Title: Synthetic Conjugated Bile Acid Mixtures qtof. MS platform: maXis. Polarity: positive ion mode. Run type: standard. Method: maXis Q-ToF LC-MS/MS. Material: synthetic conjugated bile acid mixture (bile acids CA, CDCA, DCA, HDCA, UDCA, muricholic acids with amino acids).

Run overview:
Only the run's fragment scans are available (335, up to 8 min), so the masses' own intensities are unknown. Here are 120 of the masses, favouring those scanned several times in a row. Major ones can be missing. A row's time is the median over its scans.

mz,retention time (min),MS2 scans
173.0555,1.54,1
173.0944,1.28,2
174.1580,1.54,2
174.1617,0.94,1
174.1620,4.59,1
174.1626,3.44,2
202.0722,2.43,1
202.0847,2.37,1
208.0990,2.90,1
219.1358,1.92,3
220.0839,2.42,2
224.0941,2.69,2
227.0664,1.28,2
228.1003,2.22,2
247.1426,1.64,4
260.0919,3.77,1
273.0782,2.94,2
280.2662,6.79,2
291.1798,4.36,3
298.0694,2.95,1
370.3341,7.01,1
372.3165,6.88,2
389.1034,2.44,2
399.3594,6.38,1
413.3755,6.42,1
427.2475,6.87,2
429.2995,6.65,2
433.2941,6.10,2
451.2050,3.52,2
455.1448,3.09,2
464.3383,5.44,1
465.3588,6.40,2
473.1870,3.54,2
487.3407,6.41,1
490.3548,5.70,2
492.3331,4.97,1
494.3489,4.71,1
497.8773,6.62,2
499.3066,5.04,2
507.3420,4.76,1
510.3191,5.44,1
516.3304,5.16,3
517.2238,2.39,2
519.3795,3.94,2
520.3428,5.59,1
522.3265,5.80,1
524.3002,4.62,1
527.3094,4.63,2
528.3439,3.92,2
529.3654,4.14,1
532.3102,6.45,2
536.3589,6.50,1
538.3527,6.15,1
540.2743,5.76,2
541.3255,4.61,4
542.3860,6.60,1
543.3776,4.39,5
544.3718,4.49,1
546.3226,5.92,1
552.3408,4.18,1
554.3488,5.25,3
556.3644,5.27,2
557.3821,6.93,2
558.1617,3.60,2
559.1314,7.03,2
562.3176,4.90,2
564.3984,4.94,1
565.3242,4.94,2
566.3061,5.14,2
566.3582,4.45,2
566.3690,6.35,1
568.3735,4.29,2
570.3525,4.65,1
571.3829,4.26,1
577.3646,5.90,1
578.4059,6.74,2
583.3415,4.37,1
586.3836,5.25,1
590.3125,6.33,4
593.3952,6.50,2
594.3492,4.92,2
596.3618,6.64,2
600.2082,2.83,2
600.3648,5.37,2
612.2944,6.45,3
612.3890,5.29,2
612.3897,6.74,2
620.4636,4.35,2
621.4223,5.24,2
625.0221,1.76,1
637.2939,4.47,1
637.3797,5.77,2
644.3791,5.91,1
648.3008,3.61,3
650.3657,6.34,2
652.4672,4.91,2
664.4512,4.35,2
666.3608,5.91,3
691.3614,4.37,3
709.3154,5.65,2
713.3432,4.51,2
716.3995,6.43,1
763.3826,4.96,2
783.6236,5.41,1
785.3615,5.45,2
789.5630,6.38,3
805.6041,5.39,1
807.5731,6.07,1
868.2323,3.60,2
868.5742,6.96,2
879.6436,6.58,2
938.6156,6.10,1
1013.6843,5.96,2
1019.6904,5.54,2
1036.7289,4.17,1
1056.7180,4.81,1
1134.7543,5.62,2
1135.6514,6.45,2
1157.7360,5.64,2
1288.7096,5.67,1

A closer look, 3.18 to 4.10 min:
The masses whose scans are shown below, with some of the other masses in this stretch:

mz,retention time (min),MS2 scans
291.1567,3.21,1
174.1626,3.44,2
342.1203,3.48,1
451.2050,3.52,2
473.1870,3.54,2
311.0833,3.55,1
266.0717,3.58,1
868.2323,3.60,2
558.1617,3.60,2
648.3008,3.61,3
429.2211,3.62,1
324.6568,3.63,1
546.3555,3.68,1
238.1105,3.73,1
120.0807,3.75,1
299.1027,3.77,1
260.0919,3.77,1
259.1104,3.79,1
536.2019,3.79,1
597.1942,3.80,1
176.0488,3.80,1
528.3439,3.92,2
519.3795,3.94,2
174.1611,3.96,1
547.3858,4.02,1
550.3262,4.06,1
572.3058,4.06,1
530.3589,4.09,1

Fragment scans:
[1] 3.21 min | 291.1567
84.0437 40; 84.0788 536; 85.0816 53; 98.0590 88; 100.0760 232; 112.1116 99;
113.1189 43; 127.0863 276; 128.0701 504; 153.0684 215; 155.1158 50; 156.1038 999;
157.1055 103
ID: Ion formula C12H23N2O6+; adduct and structure open. Likely class: Carboxylic acids and derivatives. A better scan would help confirm this.

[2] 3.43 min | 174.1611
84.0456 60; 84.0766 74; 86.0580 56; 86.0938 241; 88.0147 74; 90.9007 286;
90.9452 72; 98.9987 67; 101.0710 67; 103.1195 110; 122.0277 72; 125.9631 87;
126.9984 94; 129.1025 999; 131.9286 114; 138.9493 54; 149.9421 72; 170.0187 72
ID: Ion C8H20N3O+, likely [M+H]+ of C8H19N3O; structure open.
Ranked candidates for C8H19N3O [M+H]+:
- 3-amino-N-(5-aminopentyl)propanamide, NCCCCCNC(=O)CCN 0.13
- 1-[3-(dimethylamino)propyl]-3-ethylurea, CCNC(=O)NCCCN(C)C 0.09
- other 0.78

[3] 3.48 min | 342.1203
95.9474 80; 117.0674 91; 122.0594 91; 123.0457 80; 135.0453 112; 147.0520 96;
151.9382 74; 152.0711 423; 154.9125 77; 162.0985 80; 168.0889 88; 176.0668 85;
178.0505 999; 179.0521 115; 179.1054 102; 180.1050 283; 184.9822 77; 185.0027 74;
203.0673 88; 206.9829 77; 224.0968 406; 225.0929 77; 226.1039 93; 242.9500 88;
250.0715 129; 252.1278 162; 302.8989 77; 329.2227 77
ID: Ion C15H20NO8+, likely [M+H]+ of C15H19NO8; structure open. A better scan would help confirm this.

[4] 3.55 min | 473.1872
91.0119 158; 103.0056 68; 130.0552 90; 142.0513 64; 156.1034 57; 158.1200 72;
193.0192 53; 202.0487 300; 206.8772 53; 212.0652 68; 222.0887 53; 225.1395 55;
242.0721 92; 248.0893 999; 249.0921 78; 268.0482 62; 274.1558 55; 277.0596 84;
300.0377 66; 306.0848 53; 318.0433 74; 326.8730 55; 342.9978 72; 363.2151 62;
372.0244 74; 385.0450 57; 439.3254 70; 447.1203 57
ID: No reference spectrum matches. No formula scored well. Low-mass fragments fit 158.1200 C8H16NO2+.

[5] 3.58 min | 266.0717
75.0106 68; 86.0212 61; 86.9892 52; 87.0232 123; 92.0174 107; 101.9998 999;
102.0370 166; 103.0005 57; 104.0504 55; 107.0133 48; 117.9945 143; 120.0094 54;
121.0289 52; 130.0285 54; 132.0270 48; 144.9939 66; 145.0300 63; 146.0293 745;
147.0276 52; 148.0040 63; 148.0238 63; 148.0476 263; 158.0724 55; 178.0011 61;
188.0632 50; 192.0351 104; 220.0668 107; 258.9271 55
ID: Ion C9H16NO6S+, likely [M+H]+ of C9H15NO6S; structure open. Likely class: Carboxylic acids and derivatives.
Ranked candidates for C9H15NO6S [M+H]+:
- CCOC(=O)NC(CSC(=O)OCC)C(=O)O 0.16
- CCOC(=O)SCC(NC(=O)C(C)O)C(=O)O (in silico) 0.05
- other 0.79

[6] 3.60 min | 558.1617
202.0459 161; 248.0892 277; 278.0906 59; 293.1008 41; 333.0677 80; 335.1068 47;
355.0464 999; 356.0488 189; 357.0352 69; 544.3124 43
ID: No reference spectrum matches. Candidate ion formulas, none certain: C25H29NNaO12+ 0.10.

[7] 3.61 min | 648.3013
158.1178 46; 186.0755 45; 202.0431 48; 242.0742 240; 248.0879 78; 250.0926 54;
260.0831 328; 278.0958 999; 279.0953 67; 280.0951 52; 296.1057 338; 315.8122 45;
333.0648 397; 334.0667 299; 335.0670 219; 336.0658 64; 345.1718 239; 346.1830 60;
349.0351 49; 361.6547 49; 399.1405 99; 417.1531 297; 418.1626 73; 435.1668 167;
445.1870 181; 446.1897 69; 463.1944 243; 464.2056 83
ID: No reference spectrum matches. Candidate ion formulas, none certain: C33H46NO12+ 0.10.

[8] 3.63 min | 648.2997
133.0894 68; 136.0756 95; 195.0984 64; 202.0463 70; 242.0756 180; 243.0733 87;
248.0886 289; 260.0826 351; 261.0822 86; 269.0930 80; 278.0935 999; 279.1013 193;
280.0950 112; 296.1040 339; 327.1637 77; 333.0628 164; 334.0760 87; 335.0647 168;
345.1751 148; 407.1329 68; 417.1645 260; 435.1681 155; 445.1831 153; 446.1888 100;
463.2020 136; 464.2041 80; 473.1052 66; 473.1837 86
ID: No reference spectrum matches. Candidate ion formulas, none certain: C26H51NO15P+ 0.09.

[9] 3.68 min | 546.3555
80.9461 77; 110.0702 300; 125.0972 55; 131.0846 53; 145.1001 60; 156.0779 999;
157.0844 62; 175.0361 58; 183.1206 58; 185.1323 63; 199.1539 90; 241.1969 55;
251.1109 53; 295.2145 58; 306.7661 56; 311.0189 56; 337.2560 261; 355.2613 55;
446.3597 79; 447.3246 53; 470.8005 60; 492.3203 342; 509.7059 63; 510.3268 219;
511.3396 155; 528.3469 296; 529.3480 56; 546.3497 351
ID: Fragments: 492.3203 C30H42N3O3+, 156.0779 C6H10N3O2+, 110.0702 C5H8N3+. Ion C30H48N3O6+, likely [M+H]+ of C30H47N3O6; structure open. Likely class: Steroids and steroid derivatives.
Ranked candidates for C30H47N3O6 [M+H]+:
- CC(CCC(=O)c1ncc(CC(N)C(=O)O)[nH]1)C1CCC2C3C(O)CC4CC(O)CCC4(C)C3CC(O)C12C 0.07
- His-CA, CC(CCC(=O)NC(Cc1cnc[nH]1)C(=O)O)C1CCC2C3C(O)CC4CC(O)CCC4(C)C3CC(O)C12C 0.06
- other 0.87

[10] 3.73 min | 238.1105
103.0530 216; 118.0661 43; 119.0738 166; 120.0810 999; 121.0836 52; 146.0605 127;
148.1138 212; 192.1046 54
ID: Assigned ions: 148.1138 C10H14N+, 120.0810 C8H10N+, 103.0530 C8H7+. Ion formula probably C12H16NO4+.
Ranked candidates for C12H15NO4 [M+H]+:
- N-lactoyl-phenylalanine, CC(O)C(=O)NC(Cc1ccccc1)C(=O)O 0.08
- 2-(ethoxycarbonylamino)-3-phenylpropanoic acid, CCOC(=O)NC(Cc1ccccc1)C(=O)O 0.06
- 2-[(2S)-2-amino-3-phenylpropanoyl]oxypropanoic acid, CC(OC(=O)C(N)Cc1ccccc1)C(=O)O 0.03
- other 0.83

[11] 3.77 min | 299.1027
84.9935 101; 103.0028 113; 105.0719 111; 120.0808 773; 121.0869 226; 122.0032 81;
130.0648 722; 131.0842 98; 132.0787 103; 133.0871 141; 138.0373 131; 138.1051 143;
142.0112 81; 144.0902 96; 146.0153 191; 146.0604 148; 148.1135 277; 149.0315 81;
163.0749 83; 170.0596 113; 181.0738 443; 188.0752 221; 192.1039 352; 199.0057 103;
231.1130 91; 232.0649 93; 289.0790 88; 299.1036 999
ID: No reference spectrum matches. Candidate ion formulas, none certain: C16H15N2O4+ 0.64. If right, neutral C16H14N2O4, [M+H]+. If C16H15N2O4+: peaks explained: 130.0648 C9H8N+, 120.0808 C8H10N+. Neutral losses: C5H7NO3 to 170.0596.

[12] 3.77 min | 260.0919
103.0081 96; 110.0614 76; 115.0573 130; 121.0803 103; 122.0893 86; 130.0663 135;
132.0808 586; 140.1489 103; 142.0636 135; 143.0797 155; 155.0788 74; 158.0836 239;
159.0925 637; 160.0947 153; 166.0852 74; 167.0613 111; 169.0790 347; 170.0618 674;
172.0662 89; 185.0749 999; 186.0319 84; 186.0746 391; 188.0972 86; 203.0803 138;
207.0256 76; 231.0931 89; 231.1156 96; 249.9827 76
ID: Ion formula probably C12H15NNaO4+. Another ion of the same compound would help confirm this. Some main peaks are unassigned, so the spectrum may be mixed.

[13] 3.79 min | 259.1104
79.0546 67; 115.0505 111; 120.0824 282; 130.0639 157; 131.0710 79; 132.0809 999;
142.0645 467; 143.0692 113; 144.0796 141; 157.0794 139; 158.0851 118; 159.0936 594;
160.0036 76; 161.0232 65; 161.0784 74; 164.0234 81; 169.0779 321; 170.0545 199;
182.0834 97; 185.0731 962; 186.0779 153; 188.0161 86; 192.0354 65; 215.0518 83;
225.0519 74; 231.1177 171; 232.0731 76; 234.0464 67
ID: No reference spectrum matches. Candidate ion formulas, none certain: C14H15N2O3+ 0.15; C11H19N2O3S+ 0.09. Neutral losses: CO to 231.1177.

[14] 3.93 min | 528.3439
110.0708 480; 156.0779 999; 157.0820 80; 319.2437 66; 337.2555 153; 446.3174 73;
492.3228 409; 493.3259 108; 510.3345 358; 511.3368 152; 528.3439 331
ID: Level 3: related to the [M+H]+ ion of His-HDCA, CC(CCC(=O)NC(Cc1c[nH]cn1)C(=O)O)C1CCC2C3CC(O)C4CC(O)CCC4(C)C3CCC12C, with -H2 (-2.0157 Da). Likely C30H45N3O5, observed as [M+H]+. Suggests two fewer hydrogens (one more ring or double bond). Treat the relationship as a lead only.

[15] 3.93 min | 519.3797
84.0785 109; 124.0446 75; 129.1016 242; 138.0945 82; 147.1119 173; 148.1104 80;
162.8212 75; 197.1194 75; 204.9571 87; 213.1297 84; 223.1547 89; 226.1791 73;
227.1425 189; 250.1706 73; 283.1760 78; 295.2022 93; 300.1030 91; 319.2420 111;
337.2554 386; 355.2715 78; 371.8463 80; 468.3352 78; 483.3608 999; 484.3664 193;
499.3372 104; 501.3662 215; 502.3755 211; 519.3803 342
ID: Assigned product ions: 501.3662 C30H49N2O4+, 483.3608 C30H47N2O3+, 147.1119 C6H15N2O2+, 129.1016 C6H13N2O+. Ion formula C30H51N2O5+; adduct and structure open. Likely class: Steroids and steroid derivatives.

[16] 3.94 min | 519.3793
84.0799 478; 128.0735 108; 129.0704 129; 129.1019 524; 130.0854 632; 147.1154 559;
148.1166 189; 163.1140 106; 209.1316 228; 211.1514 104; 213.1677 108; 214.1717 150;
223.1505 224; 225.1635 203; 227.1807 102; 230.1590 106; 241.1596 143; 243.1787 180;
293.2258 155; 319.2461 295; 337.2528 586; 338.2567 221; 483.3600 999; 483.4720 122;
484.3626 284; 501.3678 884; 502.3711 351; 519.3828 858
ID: Tentatively Lys-CA, CC(CCC(=O)NC(CCCCN)C(=O)O)C1CCC2C3C(O)CC4CC(O)CCC4(C)C3CC(O)C12C or a related isomer (C30H52N2O6, [M+H-H2O]+). Likely class: Steroids and steroid derivatives.
Ranked candidates:
- Lys-CA, CC(CCC(=O)NC(CCCCN)C(=O)O)C1CCC2C3C(O)CC4CC(O)CCC4(C)C3CC(O)C12C as [M+H-H2O]+ 0.20
- CC(CCC(=O)NC(CCCCN)C(=O)O)C12CCC3C4C(O)CC5CC(O)CCC5(C)C4CCC31C2 as [M+H]+ 0.05
- Lys-bMCA, CC(CCC(=O)NC(CCCCN)C(=O)O)C1CCC2C3C(O)C(O)C4CC(O)CCC4(C)C3CCC12C as [M+H-H2O]+ (in silico) 0.04
- other 0.71

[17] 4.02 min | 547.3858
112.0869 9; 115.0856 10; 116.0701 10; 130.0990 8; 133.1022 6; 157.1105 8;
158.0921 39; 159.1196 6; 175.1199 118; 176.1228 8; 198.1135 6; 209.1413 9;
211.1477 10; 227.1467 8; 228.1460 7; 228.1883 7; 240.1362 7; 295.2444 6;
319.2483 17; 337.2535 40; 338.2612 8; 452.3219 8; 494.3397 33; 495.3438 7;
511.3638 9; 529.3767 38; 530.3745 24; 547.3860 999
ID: Likely Arg-CA, CC(CCC(=O)NC(CCCNC(=N)N)C(=O)O)C1CCC2C3C(O)CC4CC(O)CCC4(C)C3CC(O)C12C or a close isomer (C30H52N4O6, [M+H-H2O]+). Likely class: Steroids and steroid derivatives.
Ranked candidates:
- Arg-CA, CC(CCC(=O)NC(CCCNC(=N)N)C(=O)O)C1CCC2C3C(O)CC4CC(O)CCC4(C)C3CC(O)C12C as [M+H-H2O]+ 0.10
- CC(CCC(=O)NC(CCCNC(=N)N)C(=O)O)C1CCC2C3C=CC4CC(O)CCC4(C)C3CC(O)C12C as [M+H]+ (in silico) 0.04
- other 0.86

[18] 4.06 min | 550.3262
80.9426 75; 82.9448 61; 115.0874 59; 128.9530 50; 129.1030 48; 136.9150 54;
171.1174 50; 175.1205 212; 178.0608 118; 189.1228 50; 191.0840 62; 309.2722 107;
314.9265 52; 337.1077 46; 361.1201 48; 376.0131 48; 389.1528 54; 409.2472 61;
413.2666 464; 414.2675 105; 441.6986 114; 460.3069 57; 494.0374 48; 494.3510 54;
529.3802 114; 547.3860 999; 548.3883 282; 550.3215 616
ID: Ion formula probably C30H45N3NaO5+. Another ion of the same compound would help confirm this.

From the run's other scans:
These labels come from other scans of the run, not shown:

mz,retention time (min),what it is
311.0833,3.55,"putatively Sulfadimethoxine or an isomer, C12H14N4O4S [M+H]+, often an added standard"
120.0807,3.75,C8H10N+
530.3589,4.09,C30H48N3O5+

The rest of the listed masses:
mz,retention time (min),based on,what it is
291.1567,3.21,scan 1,probably C12H23N2O6+
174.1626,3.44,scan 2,probably C8H19N3O [M+H]+
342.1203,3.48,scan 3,probably C15H19NO8 [M+H]+
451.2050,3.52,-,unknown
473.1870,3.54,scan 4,unknown
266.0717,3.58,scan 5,probably C9H15NO6S [M+H]+
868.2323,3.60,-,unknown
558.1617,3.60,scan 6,unknown
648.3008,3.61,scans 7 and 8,unknown
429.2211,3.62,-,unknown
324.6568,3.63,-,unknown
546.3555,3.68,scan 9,probably C30H47N3O6 [M+H]+
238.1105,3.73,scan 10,tentatively C12H16NO4+
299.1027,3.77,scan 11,unknown
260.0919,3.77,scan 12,tentatively C12H15NNaO4+ (the spectrum may be mixed)
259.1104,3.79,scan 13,unknown
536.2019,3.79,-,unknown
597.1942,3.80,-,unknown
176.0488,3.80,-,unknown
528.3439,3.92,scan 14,probably C30H45N3O5 [M+H]+
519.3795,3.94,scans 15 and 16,"tentatively Lys-CA or an isomer, C30H52N2O6 [M+H-H2O]+"
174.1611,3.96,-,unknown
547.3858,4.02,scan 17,"likely Arg-CA or an isomer, C30H52N4O6 [M+H-H2O]+"
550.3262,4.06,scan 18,tentatively C30H45N3NaO5+
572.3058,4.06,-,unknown